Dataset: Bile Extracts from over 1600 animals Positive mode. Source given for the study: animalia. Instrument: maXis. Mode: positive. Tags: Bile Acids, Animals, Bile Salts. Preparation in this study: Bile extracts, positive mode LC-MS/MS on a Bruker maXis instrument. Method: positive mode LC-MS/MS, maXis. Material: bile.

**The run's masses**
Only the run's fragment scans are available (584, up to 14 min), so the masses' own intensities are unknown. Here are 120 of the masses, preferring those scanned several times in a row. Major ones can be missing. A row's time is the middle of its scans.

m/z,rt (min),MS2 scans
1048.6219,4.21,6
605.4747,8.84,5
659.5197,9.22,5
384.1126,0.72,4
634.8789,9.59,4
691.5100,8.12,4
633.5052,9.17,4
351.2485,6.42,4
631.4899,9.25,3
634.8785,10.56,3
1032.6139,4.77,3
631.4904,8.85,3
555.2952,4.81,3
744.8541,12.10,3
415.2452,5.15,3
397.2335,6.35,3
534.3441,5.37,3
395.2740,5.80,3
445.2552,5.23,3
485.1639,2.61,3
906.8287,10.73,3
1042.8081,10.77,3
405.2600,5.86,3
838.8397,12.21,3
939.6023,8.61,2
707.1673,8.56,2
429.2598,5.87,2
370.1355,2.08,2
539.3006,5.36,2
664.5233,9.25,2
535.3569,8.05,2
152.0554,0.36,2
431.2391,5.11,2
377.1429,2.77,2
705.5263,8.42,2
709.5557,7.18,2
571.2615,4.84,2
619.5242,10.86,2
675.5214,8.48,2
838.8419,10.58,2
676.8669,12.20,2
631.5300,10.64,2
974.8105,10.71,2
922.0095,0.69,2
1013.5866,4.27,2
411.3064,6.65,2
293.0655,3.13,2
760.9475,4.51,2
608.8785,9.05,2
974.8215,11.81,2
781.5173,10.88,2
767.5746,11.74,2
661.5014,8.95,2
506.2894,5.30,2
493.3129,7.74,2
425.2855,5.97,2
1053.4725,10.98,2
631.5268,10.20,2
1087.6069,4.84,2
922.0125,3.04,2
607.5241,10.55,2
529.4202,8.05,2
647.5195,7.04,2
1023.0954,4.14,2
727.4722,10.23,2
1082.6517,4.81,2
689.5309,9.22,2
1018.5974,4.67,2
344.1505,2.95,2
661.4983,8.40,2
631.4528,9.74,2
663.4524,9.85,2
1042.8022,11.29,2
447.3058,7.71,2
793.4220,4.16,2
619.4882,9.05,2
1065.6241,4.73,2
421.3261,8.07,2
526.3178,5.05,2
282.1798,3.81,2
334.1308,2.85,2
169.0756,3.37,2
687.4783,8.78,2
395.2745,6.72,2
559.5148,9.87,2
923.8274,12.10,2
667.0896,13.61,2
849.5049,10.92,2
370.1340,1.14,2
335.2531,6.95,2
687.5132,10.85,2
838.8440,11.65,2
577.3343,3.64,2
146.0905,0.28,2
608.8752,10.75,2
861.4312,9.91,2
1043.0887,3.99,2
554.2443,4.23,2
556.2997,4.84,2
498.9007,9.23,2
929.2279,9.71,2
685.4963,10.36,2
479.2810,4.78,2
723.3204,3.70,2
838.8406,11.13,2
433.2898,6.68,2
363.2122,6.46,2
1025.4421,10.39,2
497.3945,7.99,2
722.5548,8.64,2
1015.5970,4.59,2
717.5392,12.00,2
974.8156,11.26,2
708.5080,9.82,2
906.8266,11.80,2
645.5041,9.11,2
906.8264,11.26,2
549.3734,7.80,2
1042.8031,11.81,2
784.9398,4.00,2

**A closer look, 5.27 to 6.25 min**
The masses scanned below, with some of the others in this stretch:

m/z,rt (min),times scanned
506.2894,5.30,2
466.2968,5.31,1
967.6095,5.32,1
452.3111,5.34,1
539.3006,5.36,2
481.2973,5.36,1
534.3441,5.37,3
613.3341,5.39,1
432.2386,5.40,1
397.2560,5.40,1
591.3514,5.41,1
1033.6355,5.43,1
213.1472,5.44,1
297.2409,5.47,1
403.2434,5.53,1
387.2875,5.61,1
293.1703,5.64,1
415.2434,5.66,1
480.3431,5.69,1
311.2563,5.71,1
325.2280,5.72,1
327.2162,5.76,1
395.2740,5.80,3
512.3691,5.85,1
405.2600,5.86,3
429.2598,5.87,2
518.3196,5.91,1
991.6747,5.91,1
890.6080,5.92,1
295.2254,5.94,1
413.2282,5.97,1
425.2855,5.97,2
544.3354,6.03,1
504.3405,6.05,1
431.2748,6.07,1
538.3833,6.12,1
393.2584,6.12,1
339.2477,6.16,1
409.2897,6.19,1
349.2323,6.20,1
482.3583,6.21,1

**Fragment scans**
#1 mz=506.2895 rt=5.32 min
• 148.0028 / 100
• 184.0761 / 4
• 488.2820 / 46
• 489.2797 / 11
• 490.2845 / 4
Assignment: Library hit: Taurolithocholic acid; C26H45NO5S; [M+Na]+; CC(CCC(=O)NCCS(=O)(=O)O)C1CCC2C3CCC4CC(O)CCC4(C)C3CCC12C. Ambiguous: CC(CCC(=O)NCCS(=O)(=O)O)C1CCC2C3CCC4CCCCC4(C)C3CC(O)C12C fits too.
Peak assignments: 488.2820 C26H43NNaO4S+ (loss of H2O)

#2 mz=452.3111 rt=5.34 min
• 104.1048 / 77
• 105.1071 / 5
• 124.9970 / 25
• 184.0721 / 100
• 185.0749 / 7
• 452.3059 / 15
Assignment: Best ion formula, uncertain: C22H47NO6P+. This scan alone may not settle the call.

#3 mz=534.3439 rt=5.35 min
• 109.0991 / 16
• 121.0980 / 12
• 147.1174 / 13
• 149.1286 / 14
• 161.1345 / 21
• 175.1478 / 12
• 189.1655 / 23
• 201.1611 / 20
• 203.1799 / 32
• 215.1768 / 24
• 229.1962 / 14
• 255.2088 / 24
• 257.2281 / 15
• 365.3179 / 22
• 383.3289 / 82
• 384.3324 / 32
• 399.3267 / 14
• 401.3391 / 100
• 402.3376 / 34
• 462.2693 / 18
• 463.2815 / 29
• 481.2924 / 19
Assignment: Ion formula C27H52NO7S+; adduct and structure open.

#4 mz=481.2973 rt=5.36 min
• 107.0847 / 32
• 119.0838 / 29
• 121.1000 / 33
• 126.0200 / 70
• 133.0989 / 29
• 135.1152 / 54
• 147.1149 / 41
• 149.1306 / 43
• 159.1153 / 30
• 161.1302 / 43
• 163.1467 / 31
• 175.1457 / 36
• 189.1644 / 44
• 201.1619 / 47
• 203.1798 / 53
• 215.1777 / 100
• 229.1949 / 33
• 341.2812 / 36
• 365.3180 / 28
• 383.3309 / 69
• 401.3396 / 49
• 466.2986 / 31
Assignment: Best ion formula, uncertain: C27H45O5S+. Possibly formed in the source. Confidence 0.67.
Peak assignments: 401.3396 C27H45O2+ (loss of SO3); 383.3309 C27H43O+ (loss of H2O4S); 341.2812 C24H37O+; 229.1949 C17H25+; 215.1777 C16H23+; 203.1798 C15H23+; 201.1619 C15H21+; 189.1644 C14H21+; 163.1467 C12H19+; 159.1153 C12H15+; 149.1306 C11H17+; 147.1149 C11H15+; 135.1152 C10H15+; 121.1000 C9H13+; 119.0838 C9H11+; 107.0847 C8H11+

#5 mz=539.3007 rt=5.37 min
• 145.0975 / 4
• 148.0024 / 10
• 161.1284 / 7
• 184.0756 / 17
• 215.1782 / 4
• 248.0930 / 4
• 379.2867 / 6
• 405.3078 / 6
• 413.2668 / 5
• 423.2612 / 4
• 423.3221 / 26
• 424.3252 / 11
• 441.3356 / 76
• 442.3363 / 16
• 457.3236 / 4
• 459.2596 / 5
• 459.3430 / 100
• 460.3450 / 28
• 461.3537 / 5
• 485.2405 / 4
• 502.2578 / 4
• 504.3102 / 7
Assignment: C27H48NaO7S+; most likely C27H48O7S as [M+Na]+. No structure assigned. Confidence 0.92. Class: Steroids and steroid derivatives.
Candidates for C27H48O7S [M+Na]+, with the chance of each: CC(C)C(CCC(C)C1CC(O)C2C3CC(O)C4CC(O)CCC4(C)C3CCC12C)OS(=O)(=O)O 7%; CC(C)C(CCC(C)C1CCC2C3C(O)CC4CC(O)CCC4(C)C3CC(O)C12C)OS(=O)(=O)O (in silico) 3%; other 90%
Peak assignments: 459.3430 C27H48NaO4+ (loss of SO3); 457.3236 C27H46NaO4+ (loss of H2O3S); 441.3356 C27H46NaO3+ (loss of H2O4S); 423.3221 C24H48NaO2S+

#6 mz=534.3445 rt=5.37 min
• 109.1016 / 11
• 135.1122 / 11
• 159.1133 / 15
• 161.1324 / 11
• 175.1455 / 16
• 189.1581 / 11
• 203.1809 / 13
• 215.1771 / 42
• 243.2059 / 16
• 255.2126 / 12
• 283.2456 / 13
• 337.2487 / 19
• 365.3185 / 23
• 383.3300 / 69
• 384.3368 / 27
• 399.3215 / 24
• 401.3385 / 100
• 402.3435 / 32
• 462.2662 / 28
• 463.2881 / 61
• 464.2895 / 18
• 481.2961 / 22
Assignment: Comes out with scan 5, and together they fit one molecule, C27H48O7S, as [M+Na]+ there and [M+NH4]+ here. So this ion is probably C27H52NO7S+.
Peak assignments: 481.2961 C27H45O5S+ (loss of 2 H2O + NH3); 463.2881 C27H43O4S+; 383.3300 C24H47OS+; 337.2487 C24H33O+; 283.2456 C18H35S+; 215.1771 C16H23+; 161.1324 C12H17+; 109.1016 C8H13+

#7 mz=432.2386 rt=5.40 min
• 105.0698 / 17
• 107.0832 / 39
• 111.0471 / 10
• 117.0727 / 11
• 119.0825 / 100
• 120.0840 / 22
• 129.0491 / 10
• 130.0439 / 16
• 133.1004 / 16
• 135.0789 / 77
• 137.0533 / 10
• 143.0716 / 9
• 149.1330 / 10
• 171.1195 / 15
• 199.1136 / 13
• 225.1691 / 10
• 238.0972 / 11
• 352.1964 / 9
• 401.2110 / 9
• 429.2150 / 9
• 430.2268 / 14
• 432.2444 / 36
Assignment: Ion formula C24H34NO6+; adduct and structure open.

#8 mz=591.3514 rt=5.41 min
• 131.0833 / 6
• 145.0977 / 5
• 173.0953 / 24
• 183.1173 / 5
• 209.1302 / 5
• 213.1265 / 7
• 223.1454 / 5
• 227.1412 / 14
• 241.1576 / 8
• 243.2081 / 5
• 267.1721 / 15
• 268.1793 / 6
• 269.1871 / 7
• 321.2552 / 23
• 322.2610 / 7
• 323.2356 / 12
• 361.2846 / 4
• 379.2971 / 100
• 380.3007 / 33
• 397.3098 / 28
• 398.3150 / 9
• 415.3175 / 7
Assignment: Best ion formula, uncertain: C33H51O9+. Confidence 0.54.
Peak assignments: 415.3175 C27H43O3+; 397.3098 C27H41O2+; 379.2971 C27H39O+; 323.2356 C23H31O+; 321.2552 C24H33+; 269.1871 C19H25O+; 267.1721 C19H23O+; 243.2081 C18H27+; 241.1576 C17H21O+; 227.1412 C16H19O+; 213.1265 C15H17O+; 209.1302 C16H17+; 183.1173 C14H15+; 173.0953 C12H13O+

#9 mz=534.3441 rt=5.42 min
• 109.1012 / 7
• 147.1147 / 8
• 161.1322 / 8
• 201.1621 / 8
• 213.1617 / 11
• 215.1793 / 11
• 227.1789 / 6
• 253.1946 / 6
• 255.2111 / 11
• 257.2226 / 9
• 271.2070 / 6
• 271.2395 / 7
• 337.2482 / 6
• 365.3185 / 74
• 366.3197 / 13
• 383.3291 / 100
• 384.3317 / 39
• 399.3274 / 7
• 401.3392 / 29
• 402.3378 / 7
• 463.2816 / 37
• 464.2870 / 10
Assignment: Comes out with scan 5, and the two masses fit one molecule, C27H48O7S, as [M+Na]+ there and [M+NH4]+ here. So this ion is probably C27H52NO7S+.

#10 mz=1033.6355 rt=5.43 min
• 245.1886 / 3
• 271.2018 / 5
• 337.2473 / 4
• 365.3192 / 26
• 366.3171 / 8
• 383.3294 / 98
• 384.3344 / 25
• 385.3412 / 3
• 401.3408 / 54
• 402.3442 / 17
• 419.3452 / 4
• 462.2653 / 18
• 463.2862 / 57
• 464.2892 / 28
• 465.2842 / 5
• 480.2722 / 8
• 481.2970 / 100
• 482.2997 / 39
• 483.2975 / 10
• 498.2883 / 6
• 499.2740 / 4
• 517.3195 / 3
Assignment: Best ion formula, uncertain: C54H97O14S2+. Confidence 0.83. Class: Steroids and steroid derivatives.
Peak assignments: 383.3294 C27H43O+

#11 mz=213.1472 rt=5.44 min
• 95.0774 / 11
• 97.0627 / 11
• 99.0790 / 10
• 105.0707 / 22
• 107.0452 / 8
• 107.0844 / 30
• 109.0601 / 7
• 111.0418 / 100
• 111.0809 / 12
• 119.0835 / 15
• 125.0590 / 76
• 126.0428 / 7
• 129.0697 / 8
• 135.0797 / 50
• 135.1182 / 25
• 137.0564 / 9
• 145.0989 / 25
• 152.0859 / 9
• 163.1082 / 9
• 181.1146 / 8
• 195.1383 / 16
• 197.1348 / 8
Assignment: C12H21O3+; most likely C12H20O3 as [M+H]+. No structure assigned. Confidence 0.89.
Peak assignments: 195.1383 C12H19O2+ (loss of H2O); 135.1182 C10H15+ (loss of C2H6O3); 135.0797 C9H11O+; 129.0697 C10H9+; 125.0590 C7H9O2+ (loss of C5H12O); 111.0809 C7H11O+; 107.0844 C8H11+; 105.0707 C8H9+; 99.0790 C6H11O+

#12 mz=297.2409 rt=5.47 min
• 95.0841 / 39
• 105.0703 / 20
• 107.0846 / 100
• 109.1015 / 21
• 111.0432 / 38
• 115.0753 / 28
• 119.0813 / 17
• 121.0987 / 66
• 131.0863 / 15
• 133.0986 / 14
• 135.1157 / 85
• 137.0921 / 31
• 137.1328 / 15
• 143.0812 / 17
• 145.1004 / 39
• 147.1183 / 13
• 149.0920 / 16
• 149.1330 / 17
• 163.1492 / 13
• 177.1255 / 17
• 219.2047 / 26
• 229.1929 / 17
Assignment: Best ion formula, uncertain: C18H33O3+. Confidence 0.77.
Peak assignments: 229.1929 C17H25+; 163.1492 C12H19+; 149.1330 C11H17+; 145.1004 C11H13+; 137.1328 C10H17+; 135.1157 C10H15+; 131.0863 C10H11+; 115.0753 C6H11O2+; 111.0432 C6H7O2+; 109.1015 C8H13+; 107.0846 C8H11+; 105.0703 C8H9+; 95.0841 C7H11+

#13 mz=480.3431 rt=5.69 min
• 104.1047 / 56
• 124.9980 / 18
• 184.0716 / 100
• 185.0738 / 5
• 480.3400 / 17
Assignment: C24H51NO6P+; most likely C24H50NO6P as [M+H]+. No structure assigned. Confidence 0.95. Class: Glycerophospholipids.
Peak assignments: 480.3400 C24H51NO6P+ precursor; 184.0716 C5H15NO4P+; 124.9980 C2H6O4P+

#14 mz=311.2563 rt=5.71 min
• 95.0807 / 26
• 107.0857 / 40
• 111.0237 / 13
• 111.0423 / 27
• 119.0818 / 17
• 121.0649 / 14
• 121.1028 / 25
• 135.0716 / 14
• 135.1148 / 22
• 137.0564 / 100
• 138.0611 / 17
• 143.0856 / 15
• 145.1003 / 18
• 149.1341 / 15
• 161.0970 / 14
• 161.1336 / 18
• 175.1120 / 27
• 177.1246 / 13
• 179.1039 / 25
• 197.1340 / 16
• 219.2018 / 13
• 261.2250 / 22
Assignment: Best ion formula, uncertain: C19H35O3+. This spectrum alone may not be enough to confirm it. Some main peaks are unassigned, so the spectrum may be mixed.

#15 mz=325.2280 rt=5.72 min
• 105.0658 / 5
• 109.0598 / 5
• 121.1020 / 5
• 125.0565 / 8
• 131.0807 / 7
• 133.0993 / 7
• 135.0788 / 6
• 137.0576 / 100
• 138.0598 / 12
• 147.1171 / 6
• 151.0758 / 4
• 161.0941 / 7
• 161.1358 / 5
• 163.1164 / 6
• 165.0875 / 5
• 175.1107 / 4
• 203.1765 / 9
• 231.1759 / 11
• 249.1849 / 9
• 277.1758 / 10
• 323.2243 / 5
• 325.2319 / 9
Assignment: Small ions: 147.1171 C11H15+, 121.1020 C9H13+. No formula scored well. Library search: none.

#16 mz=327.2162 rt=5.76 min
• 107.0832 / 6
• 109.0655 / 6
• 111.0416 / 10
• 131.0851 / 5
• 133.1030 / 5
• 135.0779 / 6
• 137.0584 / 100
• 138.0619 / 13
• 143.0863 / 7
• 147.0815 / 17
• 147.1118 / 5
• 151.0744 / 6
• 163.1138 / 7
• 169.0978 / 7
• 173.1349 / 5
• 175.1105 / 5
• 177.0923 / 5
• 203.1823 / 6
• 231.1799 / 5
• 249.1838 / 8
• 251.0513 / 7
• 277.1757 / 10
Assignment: Best ion formula, uncertain: C18H31O5+. Confidence 0.54.
Peak assignments: 249.1838 C16H25O2+ (loss of C2H6O3); 177.0923 C11H13O2+; 175.1105 C12H15O+; 151.0744 C9H11O2+; 147.0815 C10H11O+; 143.0863 C11H11+; 137.0584 C8H9O2+; 131.0851 C10H11+; 109.0655 C7H9O+

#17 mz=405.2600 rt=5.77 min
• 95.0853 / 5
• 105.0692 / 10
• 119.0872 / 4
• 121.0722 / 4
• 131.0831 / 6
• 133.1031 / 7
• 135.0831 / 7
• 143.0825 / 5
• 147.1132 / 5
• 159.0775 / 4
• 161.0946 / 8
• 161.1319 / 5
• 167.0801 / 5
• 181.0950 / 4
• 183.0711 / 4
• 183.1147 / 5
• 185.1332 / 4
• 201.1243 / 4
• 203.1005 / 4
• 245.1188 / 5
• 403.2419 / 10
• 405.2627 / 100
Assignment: Best ion formula, uncertain: C24H37O5+.

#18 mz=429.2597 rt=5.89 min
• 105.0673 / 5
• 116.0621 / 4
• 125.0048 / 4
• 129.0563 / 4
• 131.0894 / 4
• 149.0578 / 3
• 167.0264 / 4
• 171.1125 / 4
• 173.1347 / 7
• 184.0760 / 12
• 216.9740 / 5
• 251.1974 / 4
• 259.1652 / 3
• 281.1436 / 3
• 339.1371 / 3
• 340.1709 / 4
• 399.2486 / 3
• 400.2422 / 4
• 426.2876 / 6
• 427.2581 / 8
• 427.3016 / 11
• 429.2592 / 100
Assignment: Neutral losses: CH2O to 399.2486. No formula scored well. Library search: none.

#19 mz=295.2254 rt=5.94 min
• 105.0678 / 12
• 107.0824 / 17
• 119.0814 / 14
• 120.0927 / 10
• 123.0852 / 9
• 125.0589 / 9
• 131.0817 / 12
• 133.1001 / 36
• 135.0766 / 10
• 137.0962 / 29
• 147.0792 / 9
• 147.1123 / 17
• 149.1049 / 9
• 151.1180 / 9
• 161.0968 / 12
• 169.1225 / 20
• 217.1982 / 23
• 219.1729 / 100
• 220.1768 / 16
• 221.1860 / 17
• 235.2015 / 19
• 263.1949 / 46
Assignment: Best ion formula, uncertain: C18H31O3+. Confidence 0.56.
Candidates for C18H30O3 [M+H]+, with the chance of each: juvenile hormone I, CCC(=CCCC(C)=CC(=O)OC)CCC1OC1(C)CC 10%; other 90%
Peak assignments: 219.1729 C15H23O+ (loss of C3H8O2); 169.1225 C10H17O2+; 161.0968 C11H13O+; 147.0792 C10H11O+; 137.0962 C9H13O+; 133.1001 C10H13+; 125.0589 C7H9O2+

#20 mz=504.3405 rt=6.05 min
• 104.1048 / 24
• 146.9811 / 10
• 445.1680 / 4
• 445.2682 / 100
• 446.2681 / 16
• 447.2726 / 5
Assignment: Tentatively the lipid LPC O-16:0 (C24H52NO6P, [M+Na]+). Confidence 0.61.
Peak assignments: 446.2681 C20H42NNaO6P+ (loss of C4H10); 445.2682 C21H43NaO6P+ (loss of C3H9N); 146.9811 C2H5NaO4P+

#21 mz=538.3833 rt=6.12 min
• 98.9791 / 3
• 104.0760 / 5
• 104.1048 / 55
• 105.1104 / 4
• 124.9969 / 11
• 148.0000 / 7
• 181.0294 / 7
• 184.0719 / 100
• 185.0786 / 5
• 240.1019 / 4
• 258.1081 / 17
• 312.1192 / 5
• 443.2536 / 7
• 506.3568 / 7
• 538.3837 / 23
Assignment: Probably LPC 19:0, C27H56NO7P, as [M+H]+. Confidence 0.73.
Peak assignments: 538.3837 C27H57NO7P+ precursor; 506.3568 C26H53NO6P+ (loss of CH4O); 312.1192 C11H23NO7P+; 258.1081 C8H21NO6P+; 185.0786 C9H13O4+; 184.0719 C5H15NO4P+

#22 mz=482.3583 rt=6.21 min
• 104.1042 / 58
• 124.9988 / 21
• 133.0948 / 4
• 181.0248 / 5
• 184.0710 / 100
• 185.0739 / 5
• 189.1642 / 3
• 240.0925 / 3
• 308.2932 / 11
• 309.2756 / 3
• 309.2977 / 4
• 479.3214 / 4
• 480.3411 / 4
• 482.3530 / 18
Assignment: Ion formula C24H53NO6P+; adduct and structure open. Some main peaks are unassigned, so the spectrum may be mixed.

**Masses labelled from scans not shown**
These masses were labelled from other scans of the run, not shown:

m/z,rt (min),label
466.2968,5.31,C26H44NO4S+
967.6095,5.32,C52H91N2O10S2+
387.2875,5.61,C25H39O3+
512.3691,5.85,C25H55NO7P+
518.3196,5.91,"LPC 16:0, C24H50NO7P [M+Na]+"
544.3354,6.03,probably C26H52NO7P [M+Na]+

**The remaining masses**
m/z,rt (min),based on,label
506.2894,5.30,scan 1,"putatively Taurolithocholic acid or an isomer, C26H45NO5S [M+Na]+"
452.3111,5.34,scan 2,tentatively C22H47NO6P+
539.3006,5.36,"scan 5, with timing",probably [M+Na]+ of the molecule that gives 534.3441 (C27H48O7S)
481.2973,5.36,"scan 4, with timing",probably [M+H-2H2O]+ of the molecule that gives 534.3441 (C27H48O7S)
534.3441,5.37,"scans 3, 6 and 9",probably C27H48O7S [M+NH4]+
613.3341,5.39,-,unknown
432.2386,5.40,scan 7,probably C24H34NO6+
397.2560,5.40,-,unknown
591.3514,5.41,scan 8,tentatively C33H51O9+
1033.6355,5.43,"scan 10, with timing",probably [2M+H]+ of the molecule that gives 534.3441 (C27H48O7S)
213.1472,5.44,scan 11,probably C12H20O3 [M+H]+
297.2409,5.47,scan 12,tentatively C18H33O3+
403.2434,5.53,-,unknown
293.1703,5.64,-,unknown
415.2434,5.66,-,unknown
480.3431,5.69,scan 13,probably C24H50NO6P [M+H]+
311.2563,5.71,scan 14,tentatively C19H35O3+ (the spectrum may be mixed)
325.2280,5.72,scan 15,unknown
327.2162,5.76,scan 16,tentatively C18H31O5+
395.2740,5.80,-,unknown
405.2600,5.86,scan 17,tentatively C24H37O5+
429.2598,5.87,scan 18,unknown
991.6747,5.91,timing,probably [2M+H]+ of the molecule that gives 518.3196 (LPC 16:0)
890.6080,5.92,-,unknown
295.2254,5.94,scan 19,tentatively C18H31O3+
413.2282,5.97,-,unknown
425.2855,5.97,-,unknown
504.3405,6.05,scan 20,"tentatively LPC O-16:0, C24H52NO6P [M+Na]+"
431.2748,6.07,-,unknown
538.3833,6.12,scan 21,"likely LPC 19:0, C27H56NO7P [M+H]+, often an added standard"
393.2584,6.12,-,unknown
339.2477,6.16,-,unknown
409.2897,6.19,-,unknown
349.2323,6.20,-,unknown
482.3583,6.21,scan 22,probably C24H53NO6P+ (the spectrum may be mixed)

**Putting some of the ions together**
- At 5.37 min, 4 masses probably come from one molecule, C27H48O7S: 534.3441 [M+NH4]+, 539.3006 [M+Na]+, 481.2973 [M+H-2H2O]+ and 1033.6355 [2M+H]+.
- At 5.91 min, 2 masses probably come from one molecule, LPC 16:0 (C24H50NO7P): 518.3196 [M+Na]+ and 991.6747 [2M+H]+.